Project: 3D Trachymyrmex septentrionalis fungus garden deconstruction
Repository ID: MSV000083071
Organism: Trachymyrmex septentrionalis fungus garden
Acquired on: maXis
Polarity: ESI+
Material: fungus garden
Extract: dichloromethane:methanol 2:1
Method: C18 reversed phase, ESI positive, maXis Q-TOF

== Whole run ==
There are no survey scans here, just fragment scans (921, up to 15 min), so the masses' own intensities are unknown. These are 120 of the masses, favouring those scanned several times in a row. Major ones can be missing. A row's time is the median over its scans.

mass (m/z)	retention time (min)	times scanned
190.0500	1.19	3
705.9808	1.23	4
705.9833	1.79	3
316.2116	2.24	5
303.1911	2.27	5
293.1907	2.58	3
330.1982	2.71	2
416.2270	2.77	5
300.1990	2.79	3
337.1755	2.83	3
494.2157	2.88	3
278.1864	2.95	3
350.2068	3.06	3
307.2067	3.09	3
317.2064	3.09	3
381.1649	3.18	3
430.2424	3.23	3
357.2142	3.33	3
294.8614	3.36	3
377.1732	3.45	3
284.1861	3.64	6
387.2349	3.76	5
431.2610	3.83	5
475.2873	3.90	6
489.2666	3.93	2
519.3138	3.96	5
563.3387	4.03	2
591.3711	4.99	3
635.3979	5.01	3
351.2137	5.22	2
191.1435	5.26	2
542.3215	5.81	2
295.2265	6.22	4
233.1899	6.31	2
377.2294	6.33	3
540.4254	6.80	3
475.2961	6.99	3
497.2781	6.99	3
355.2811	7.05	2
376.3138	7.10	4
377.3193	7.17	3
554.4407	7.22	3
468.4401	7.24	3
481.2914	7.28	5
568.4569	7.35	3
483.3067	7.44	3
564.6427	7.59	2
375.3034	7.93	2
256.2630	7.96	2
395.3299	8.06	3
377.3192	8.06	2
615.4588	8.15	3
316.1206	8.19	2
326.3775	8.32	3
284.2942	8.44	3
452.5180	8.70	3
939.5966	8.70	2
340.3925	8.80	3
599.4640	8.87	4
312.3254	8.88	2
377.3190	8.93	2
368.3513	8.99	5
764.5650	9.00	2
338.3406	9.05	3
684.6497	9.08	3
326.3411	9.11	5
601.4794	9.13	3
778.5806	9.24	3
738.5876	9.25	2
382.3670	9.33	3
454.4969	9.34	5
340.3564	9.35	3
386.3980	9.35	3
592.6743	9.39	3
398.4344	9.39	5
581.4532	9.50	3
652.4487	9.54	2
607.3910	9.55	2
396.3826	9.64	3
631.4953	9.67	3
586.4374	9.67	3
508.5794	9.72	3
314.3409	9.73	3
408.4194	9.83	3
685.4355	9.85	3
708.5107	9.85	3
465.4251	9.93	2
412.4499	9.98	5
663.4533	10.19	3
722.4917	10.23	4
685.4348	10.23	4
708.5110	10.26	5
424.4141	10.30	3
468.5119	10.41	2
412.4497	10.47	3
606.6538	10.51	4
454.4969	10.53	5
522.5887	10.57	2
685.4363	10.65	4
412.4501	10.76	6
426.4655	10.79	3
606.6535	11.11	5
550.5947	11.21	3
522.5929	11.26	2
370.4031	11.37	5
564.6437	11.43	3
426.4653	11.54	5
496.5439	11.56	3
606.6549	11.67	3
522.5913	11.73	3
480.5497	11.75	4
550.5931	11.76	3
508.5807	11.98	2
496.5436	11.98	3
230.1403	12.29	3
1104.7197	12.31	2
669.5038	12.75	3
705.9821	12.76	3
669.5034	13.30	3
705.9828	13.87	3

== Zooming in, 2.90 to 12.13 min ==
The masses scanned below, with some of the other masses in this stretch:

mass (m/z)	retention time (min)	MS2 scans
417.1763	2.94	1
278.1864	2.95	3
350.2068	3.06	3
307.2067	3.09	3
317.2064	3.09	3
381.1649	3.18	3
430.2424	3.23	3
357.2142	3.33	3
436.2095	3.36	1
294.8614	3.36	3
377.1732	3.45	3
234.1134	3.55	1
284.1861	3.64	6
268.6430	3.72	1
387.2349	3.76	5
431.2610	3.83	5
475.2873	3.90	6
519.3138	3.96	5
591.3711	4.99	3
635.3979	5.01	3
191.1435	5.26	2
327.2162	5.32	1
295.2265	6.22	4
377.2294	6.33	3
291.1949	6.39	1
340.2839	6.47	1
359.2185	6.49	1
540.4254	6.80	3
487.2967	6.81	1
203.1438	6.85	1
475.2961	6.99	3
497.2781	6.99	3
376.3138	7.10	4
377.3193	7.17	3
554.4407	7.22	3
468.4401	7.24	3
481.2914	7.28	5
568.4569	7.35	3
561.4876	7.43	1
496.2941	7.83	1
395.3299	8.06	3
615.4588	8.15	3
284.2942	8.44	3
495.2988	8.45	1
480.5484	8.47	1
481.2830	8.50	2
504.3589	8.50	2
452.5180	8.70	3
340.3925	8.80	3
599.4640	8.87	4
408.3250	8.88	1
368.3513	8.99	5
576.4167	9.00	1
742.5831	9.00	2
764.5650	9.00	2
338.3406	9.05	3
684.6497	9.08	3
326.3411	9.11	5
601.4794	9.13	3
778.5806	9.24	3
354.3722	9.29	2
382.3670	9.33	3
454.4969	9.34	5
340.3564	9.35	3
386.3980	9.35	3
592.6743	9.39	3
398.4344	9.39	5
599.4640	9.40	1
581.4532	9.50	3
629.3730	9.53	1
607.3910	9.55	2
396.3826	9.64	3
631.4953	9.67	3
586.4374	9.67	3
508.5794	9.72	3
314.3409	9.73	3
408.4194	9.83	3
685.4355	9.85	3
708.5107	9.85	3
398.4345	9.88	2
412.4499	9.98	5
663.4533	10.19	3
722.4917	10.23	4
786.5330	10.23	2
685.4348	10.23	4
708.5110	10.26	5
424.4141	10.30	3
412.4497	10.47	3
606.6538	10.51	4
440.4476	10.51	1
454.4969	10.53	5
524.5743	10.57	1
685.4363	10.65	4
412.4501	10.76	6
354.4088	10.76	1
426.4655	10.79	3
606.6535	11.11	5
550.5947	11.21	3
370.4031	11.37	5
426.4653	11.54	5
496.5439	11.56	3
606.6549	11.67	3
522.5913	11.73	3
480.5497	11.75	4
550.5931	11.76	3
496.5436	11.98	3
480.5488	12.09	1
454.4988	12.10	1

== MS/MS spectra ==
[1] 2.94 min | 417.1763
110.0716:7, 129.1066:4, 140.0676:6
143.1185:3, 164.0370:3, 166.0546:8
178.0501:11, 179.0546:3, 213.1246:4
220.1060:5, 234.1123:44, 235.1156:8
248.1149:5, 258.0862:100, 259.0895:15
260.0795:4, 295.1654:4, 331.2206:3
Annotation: Best ion formula, uncertain: C20H25N4O6+. Estimated probability 0.66.
Annotated peaks: 110.0716 C5H8N3+; 178.0501 C9H8NO3+; 213.1246 C10H17N2O3+; 234.1123 C13H16NO3+; 248.1149 C10H18NO6+; 258.0862 C10H14N2O6+•

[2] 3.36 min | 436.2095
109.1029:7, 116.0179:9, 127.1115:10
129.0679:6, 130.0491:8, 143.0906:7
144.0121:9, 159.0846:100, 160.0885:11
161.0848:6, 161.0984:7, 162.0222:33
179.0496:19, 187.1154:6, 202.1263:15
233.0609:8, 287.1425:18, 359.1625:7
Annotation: [M+H]+ of C18H33N3O7S; a weak lead is Glutamyl-S-(C8H17O)-cysteinylglycine, CCCCCCCC(O)SCC(NC(=O)CCC(N)C(=O)O)C(=O)NCC(=O)O or something close to it. Estimated probability 0.51.
Annotated peaks: 116.0179 C4H6NOS+; 127.1115 C8H15O+; 144.0121 C5H6NO2S+; 159.0846 C8H15OS+; 162.0222 C5H8NO3S+; 187.1154 C10H19OS+; 202.1263 C10H20NOS+; 287.1425 C13H23N2O3S+; 359.1625 C16H27N2O5S+

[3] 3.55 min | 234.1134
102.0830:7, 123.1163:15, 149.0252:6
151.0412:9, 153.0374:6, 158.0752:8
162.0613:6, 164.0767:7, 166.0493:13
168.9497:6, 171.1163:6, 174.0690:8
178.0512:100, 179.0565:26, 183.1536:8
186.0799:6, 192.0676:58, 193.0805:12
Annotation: Ion C13H16NO3+, likely [M+H]+ of C13H15NO3; structure open. A better scan would help confirm this. Estimated probability 0.76.
Annotated peaks: 166.0493 C8H8NO3+; 178.0512 C9H8NO3+

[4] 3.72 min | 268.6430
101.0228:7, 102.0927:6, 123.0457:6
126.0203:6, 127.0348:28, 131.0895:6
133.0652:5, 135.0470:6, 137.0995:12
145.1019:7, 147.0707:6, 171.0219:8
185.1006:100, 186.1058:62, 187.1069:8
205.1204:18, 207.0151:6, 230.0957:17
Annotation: Unknown.

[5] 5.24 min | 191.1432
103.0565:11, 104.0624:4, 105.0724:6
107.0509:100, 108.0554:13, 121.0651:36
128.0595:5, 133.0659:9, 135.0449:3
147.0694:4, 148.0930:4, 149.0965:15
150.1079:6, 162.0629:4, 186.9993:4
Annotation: Best ion formula, uncertain: C13H19O+. Another ion of the same compound would help confirm this. Much of the strong signal is not assigned to this ion.

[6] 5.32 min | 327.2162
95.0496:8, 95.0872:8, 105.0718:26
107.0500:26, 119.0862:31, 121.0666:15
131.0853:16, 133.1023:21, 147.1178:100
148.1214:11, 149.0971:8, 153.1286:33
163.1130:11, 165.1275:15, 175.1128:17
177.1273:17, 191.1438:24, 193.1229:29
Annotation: Ion C18H31O5+, likely [M+H]+ of C18H30O5; structure open. Estimated probability 0.75.
Annotated peaks: 95.0496 C6H7O+; 107.0500 C7H7O+; 119.0862 C9H11+; 131.0853 C10H11+; 133.1023 C10H13+; 147.1178 C11H15+; 149.0971 C10H13O+; 153.1286 C10H17O+; 163.1130 C11H15O+; 165.1275 C11H17O+; 175.1128 C12H15O+; 177.1273 C12H17O+; 191.1438 C13H19O+; 193.1229 C12H17O2+

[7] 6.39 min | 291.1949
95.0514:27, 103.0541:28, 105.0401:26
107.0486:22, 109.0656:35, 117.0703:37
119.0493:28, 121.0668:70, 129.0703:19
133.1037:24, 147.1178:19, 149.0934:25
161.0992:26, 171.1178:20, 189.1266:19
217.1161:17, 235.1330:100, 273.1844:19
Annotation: The ion is C18H27O3+. Much of the strong signal is not assigned to this ion.

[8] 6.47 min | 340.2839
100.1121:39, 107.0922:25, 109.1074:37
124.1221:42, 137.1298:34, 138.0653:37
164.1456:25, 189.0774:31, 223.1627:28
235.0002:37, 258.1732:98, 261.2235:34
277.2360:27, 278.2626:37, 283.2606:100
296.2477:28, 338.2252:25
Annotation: Best ion formula, uncertain: C20H38NO3+. Much of the strong signal is not assigned to this ion.

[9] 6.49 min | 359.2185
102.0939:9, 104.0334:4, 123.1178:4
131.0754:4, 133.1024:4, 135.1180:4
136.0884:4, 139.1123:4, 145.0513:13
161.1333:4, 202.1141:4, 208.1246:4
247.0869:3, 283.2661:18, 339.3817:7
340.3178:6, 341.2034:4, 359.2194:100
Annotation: Low-mass fragments fit 161.1333 C12H17+, 135.1180 C10H15+, 133.1024 C10H13+, 123.1178 C9H15+.

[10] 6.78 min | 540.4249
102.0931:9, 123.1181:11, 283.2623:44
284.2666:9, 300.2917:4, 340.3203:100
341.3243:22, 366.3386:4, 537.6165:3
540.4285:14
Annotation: Ion C31H58NO6+, likely [M+H]+ of C31H57NO6; structure open. Estimated probability 0.81. Likely class: Fatty Acyls.
Annotated peaks: 123.1181 C9H15+; 283.2623 C18H35O2+; 340.3203 C21H42NO2+; 366.3386 C23H44NO2+; 540.4285 precursor
Possible structures for C31H57NO6 [M+H]+ (probability): CCCCCCCCCCCCCCCC(=O)OCCN1C(C)(C)CC(OC(=O)CCC(=O)O)CC1(C)C (in silico): 0.23; not listed: 0.77

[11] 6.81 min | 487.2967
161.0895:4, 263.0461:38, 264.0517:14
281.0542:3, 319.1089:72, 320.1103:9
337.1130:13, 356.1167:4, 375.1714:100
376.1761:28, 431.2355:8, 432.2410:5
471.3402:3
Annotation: Tentatively CC(C)(C)c1cc2c(c(C(C)(C)C)c1)OP(=O)(O)Oc1c(cc(C(C)(C)C)cc1C(C)(C)C)C2 (C29H43O4P, [M+H]+). Estimated probability 0.56.
Annotated peaks: 263.0461 C13H12O4P+; 319.1089 C17H20O4P+; 375.1714 C21H28O4P+; 431.2355 C25H36O4P+
Possible structures for C29H43O4P [M+H]+ (probability): CC(C)(C)c1cc2c(c(C(C)(C)C)c1)OP(=O)(O)Oc1c(cc(C(C)(C)C)cc1C(C)(C)C)C2: 0.56; not listed: 0.44

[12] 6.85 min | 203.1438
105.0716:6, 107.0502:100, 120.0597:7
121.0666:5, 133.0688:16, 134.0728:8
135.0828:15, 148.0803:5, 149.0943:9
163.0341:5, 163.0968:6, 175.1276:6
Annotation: Ion C14H19O+, likely [M+H]+ of C14H18O; structure open. A better scan would help confirm this. Estimated probability 0.71.
Annotated peaks: 107.0502 C7H7O+

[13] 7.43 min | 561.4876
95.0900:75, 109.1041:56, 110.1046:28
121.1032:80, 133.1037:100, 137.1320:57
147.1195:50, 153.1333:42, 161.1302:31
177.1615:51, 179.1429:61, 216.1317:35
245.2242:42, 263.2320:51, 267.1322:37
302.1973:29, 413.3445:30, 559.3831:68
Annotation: Best ion formula, uncertain: C36H65O4+. Much of the strong signal is not assigned to this ion.

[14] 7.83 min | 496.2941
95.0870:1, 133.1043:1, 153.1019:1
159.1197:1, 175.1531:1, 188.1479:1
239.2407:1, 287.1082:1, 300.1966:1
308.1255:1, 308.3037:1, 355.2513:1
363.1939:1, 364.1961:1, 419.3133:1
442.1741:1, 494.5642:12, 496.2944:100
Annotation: Best ion formula, uncertain: C28H44NNaO3P+. Another ion of the same compound would help confirm this.

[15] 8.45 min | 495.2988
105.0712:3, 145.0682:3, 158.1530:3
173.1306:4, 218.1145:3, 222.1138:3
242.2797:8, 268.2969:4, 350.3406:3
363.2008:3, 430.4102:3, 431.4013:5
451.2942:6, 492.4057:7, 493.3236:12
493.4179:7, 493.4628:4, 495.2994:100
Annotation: The ion is C29H45NaO3P+. Another ion of the same compound would help confirm this.

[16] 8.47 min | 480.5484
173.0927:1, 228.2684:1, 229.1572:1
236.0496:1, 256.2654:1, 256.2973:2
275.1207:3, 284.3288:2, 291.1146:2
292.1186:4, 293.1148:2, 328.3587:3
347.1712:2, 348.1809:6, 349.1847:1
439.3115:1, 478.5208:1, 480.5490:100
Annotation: Best ion formula, uncertain: C33H70N+. A better scan would help confirm this.

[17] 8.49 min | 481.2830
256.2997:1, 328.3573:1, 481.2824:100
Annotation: The ion is C28H43NaO3P+. Another ion of the same compound would help confirm this.

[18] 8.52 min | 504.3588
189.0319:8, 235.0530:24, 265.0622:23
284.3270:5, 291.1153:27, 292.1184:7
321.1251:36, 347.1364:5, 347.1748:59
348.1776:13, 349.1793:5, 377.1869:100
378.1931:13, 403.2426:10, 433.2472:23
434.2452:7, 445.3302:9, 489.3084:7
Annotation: Best ion formula, uncertain: C30H51NO3P+. Much of the strong signal is not assigned to this ion.

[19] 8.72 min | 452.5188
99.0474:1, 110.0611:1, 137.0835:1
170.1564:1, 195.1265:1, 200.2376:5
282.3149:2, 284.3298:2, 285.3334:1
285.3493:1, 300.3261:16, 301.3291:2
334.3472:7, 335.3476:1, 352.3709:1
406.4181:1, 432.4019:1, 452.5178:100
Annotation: Best ion formula, uncertain: C31H66N+.

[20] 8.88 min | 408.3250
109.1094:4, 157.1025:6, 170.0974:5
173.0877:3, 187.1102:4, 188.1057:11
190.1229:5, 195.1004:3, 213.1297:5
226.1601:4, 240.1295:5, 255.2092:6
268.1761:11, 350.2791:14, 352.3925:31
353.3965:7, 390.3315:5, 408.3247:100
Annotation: Low-mass fragments fit 170.0974 C12H12N+, 157.1025 C12H13+.

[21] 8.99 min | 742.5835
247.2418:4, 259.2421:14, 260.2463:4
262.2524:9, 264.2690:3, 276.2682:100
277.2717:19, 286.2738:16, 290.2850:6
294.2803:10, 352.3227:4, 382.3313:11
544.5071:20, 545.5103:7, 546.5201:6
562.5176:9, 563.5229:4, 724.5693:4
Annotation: [M+H]+ of HexCer 36:2;O3, C42H79NO9. Estimated probability 0.96.
Annotated peaks: 259.2421 C19H31+; 262.2524 C18H32N+; 276.2682 C19H34N+; 286.2738 C17H36NO2+; 290.2850 C20H36N+; 294.2803 C19H36NO+; 352.3227 C22H42NO2+; 382.3313 C23H44NO3+; 562.5176 C36H68NO3+

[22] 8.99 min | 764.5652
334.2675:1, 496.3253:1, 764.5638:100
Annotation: Elutes with scan 21, and the two masses fit one molecule, C42H79NO9, as [M+H]+ there and [M+Na]+ here. That would make the ion C42H79NNaO9+.
Annotated peaks: 334.2675 C25H34+•; 764.5638 precursor

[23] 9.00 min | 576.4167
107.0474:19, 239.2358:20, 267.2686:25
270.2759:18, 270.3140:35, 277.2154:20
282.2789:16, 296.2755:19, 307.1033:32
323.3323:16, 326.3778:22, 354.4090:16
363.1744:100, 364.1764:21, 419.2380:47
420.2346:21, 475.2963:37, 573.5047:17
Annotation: No annotation.

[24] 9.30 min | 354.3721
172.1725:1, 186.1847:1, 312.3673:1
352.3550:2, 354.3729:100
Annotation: The ion is C23H48NO+. A better scan would help confirm this.

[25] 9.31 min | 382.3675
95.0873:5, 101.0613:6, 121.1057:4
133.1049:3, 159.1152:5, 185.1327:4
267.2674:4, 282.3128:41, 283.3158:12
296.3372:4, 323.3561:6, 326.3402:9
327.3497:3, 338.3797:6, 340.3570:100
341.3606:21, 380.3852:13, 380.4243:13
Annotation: The ion is C24H48NO2+. A better scan would help confirm this. Estimated probability 0.93.
Annotated peaks: 267.2674 C18H35O+; 338.3797 C23H48N+; 340.3570 C22H46NO+

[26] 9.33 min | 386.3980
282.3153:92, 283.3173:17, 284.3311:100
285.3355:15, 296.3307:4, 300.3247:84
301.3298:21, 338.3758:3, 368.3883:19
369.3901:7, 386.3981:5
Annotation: Best ion formula, uncertain: C24H52NO2+. Another ion of the same compound would help confirm this. Estimated probability 0.68.
Annotated peaks: 282.3153 C19H40N+; 284.3311 C19H42N+; 296.3307 C20H42N+; 368.3883 C24H50NO+; 386.3981 precursor

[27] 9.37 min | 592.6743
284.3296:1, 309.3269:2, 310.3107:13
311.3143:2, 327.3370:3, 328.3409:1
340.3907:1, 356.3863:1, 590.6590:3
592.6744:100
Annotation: Best ion formula, uncertain: C41H86N+.

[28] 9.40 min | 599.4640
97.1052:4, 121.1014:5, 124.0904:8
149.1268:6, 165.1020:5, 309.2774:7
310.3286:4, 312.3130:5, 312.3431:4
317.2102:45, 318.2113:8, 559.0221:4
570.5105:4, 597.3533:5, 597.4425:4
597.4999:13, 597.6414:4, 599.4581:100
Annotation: Low-mass fragments fit 121.1014 C9H13+.

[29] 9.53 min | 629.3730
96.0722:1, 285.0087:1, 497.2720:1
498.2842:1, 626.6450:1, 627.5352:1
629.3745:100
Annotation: Best ion formula, uncertain: C38H55NaO4P+. Another ion of the same compound would help confirm this.

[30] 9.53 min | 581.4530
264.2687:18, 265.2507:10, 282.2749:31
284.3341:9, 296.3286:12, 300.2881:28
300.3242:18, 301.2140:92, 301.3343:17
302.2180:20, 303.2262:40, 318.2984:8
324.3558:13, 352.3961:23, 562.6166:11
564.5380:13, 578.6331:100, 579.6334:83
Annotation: The ion is C36H62NaO4+. A better scan would help confirm this. Much of the strong signal is not assigned to this ion.

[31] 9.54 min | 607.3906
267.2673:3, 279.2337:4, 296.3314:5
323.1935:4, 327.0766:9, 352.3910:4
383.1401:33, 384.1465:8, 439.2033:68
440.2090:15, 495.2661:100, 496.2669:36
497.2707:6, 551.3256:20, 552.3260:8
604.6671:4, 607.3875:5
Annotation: Best ion formula, uncertain: C38H56O4P+. A better scan would help confirm this. Estimated probability 0.80.
Annotated peaks: 383.1401 C22H24O4P+; 439.2033 C26H32O4P+; 495.2661 C30H40O4P+; 607.3875 precursor

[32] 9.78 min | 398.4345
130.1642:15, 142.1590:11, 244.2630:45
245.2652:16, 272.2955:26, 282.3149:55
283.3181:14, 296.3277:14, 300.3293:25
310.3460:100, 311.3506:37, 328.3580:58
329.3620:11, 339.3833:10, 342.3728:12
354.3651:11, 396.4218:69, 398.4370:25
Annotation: Best ion formula, uncertain: C26H56NO+. A better scan would help confirm this. Estimated probability 0.85.
Annotated peaks: 142.1590 C9H20N+; 244.2630 C15H34NO+; 272.2955 C17H38NO+; 282.3149 C19H40N+; 300.3293 C19H42NO+; 310.3460 C21H44N+; 328.3580 C21H46NO+; 342.3728 C22H48NO+; 398.4370 precursor

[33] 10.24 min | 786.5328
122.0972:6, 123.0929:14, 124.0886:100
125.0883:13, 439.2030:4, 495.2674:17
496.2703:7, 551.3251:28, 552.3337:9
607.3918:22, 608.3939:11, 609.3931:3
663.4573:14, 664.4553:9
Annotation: Low-mass fragments fit 123.0929 C7H11N2+, 122.0972 C8H12N+.

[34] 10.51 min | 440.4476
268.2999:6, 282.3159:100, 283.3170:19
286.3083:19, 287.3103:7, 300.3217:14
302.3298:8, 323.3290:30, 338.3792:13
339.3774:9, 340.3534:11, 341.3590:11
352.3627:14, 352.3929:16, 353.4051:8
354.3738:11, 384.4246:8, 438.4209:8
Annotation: Best ion formula, uncertain: C28H58NO2+. A better scan would help confirm this. Estimated probability 0.82.
Annotated peaks: 268.2999 C18H38N+; 282.3159 C19H40N+; 338.3792 C23H48N+; 352.3929 C24H50N+; 354.3738 C23H48NO+

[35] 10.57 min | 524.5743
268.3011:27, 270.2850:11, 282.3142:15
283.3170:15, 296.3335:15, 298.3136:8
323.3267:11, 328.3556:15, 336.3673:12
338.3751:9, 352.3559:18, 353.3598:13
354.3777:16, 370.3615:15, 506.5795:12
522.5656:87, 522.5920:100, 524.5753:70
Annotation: Best ion formula, uncertain: C35H74NO+.

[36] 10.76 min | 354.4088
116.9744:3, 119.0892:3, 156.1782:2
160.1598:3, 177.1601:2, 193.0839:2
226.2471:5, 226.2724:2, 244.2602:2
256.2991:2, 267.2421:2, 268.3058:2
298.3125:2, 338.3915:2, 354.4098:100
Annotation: Best ion formula, uncertain: C24H52N+.

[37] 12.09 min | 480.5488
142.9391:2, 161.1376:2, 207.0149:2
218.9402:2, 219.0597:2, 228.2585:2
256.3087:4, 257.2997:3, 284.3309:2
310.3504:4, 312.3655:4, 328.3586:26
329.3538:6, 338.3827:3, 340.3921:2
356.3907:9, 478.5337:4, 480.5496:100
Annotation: Best ion formula, uncertain: C33H70N+.

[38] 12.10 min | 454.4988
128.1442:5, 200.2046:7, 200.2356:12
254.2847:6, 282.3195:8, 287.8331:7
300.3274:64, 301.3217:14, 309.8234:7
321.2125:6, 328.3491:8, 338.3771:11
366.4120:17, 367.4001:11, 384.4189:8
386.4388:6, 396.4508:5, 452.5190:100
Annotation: Best ion formula, uncertain: C30H64NO+. A better scan would help confirm this.

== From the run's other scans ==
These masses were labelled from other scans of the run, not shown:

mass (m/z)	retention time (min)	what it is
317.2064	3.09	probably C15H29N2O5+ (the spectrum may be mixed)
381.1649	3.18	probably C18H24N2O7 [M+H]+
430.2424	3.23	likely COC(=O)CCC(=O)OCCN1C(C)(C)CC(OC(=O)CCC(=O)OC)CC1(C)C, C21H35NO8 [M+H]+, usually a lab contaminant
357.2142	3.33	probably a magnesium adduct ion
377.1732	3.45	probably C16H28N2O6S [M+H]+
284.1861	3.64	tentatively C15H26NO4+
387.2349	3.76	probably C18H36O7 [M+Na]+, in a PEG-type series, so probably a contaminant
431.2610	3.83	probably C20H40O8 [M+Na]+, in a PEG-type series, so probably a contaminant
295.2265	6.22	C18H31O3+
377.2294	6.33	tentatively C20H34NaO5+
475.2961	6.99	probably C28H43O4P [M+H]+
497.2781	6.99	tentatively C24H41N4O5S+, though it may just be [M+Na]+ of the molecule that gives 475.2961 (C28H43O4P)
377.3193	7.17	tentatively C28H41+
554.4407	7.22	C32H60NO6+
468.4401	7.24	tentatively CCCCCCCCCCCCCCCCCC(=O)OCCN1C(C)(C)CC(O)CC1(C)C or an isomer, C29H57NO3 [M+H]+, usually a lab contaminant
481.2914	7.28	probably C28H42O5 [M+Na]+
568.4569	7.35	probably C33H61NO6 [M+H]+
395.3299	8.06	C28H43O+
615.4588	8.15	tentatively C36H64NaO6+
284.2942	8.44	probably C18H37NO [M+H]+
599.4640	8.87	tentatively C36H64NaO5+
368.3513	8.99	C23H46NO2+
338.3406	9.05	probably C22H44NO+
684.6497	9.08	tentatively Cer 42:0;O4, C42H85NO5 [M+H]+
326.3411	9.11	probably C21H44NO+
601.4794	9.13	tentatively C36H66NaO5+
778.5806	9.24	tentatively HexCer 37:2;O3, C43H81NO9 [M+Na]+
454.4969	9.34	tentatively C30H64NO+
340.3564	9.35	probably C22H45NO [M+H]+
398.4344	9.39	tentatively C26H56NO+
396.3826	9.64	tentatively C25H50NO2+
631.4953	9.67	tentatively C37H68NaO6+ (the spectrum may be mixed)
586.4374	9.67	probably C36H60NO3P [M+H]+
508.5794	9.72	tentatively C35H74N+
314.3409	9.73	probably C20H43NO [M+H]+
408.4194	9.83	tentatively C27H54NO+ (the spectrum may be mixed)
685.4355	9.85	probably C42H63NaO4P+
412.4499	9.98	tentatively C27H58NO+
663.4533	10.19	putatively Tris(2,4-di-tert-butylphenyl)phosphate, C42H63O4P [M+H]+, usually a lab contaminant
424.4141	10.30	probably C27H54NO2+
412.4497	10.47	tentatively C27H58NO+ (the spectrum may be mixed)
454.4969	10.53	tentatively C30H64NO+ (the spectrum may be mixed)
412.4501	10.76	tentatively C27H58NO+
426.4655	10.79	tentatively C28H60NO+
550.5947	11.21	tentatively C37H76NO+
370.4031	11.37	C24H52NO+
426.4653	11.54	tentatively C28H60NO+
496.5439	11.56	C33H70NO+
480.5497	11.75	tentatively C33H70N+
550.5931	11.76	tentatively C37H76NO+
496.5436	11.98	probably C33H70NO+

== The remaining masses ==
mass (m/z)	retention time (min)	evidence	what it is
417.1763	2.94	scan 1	tentatively C20H25N4O6+
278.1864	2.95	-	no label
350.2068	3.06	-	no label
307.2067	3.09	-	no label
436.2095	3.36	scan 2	tentatively Glutamyl-S-(C8H17O)-cysteinylglycine or an isomer, C18H33N3O7S [M+H]+
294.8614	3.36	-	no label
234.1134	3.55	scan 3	probably C13H15NO3 [M+H]+
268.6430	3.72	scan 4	no label
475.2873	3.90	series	probably a PEG-type polymer or detergent, in a series with steps of C2H4O
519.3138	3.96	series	probably a PEG-type polymer or detergent, in a series with steps of C2H4O
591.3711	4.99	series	probably a PEG-type polymer or detergent, in a series with steps of C2H4O
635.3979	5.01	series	probably a PEG-type polymer or detergent, in a series with steps of C2H4O
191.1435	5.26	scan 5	tentatively C13H19O+ (the spectrum may be mixed)
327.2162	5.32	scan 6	probably C18H30O5 [M+H]+
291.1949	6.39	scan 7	probably C18H27O3+ (the spectrum may be mixed)
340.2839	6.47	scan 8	tentatively C20H38NO3+ (the spectrum may be mixed)
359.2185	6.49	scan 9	no label
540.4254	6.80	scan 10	probably C31H57NO6 [M+H]+
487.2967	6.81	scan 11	tentatively CC(C)(C)c1cc2c(c(C(C)(C)C)c1)OP(=O)(O)Oc1c(cc(C(C)(C)C)cc1C(C)(C)C)C2, C29H43O4P [M+H]+, usually a lab contaminant
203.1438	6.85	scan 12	probably C14H18O [M+H]+
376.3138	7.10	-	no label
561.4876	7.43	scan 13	tentatively C36H65O4+ (the spectrum may be mixed)
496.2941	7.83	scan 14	tentatively C28H44NNaO3P+
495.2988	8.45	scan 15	probably C29H45NaO3P+
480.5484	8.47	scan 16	tentatively C33H70N+
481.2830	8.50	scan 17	probably C28H43NaO3P+
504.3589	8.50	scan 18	tentatively C30H51NO3P+ (the spectrum may be mixed)
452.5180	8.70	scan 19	tentatively C31H66N+
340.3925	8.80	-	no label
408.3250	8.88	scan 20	no label
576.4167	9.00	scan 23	no label
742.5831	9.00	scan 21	HexCer 36:2;O3, C42H79NO9 [M+H]+
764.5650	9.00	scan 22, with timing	probably [M+Na]+ of the molecule that gives 742.5831 (HexCer 36:2;O3)
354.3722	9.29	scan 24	probably C23H48NO+
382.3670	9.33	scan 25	probably C24H48NO2+
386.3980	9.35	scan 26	tentatively C24H52NO2+
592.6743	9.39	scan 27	tentatively C41H86N+
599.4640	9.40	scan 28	no label
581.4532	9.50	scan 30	probably C36H62NaO4+ (the spectrum may be mixed)
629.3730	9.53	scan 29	tentatively C38H55NaO4P+
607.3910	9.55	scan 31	tentatively C38H56O4P+
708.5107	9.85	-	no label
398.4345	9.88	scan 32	tentatively C26H56NO+
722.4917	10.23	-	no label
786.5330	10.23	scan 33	no label
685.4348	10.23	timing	probably [M+Na]+ of the molecule that gives 663.4533 (putatively Tris(2,4-di-tert-butylphenyl)phosphate), usually a lab contaminant
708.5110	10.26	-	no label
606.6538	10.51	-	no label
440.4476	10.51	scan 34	tentatively C28H58NO2+
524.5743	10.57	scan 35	tentatively C35H74NO+
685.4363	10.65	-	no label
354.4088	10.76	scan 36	tentatively C24H52N+
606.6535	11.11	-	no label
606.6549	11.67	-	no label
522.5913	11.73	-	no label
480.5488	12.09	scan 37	tentatively C33H70N+
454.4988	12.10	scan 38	tentatively C30H64NO+

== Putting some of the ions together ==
- At 9.00 min, 2 masses probably come from one molecule, HexCer 36:2;O3 (C42H79NO9): 742.5831 [M+H]+ and 764.5650 [M+Na]+.
- At 10.19 min, 2 masses probably come from one molecule, putatively Tris(2,4-di-tert-butylphenyl)phosphate (C42H63O4P), usually a lab contaminant: 663.4533 [M+H]+ and 685.4348 [M+Na]+.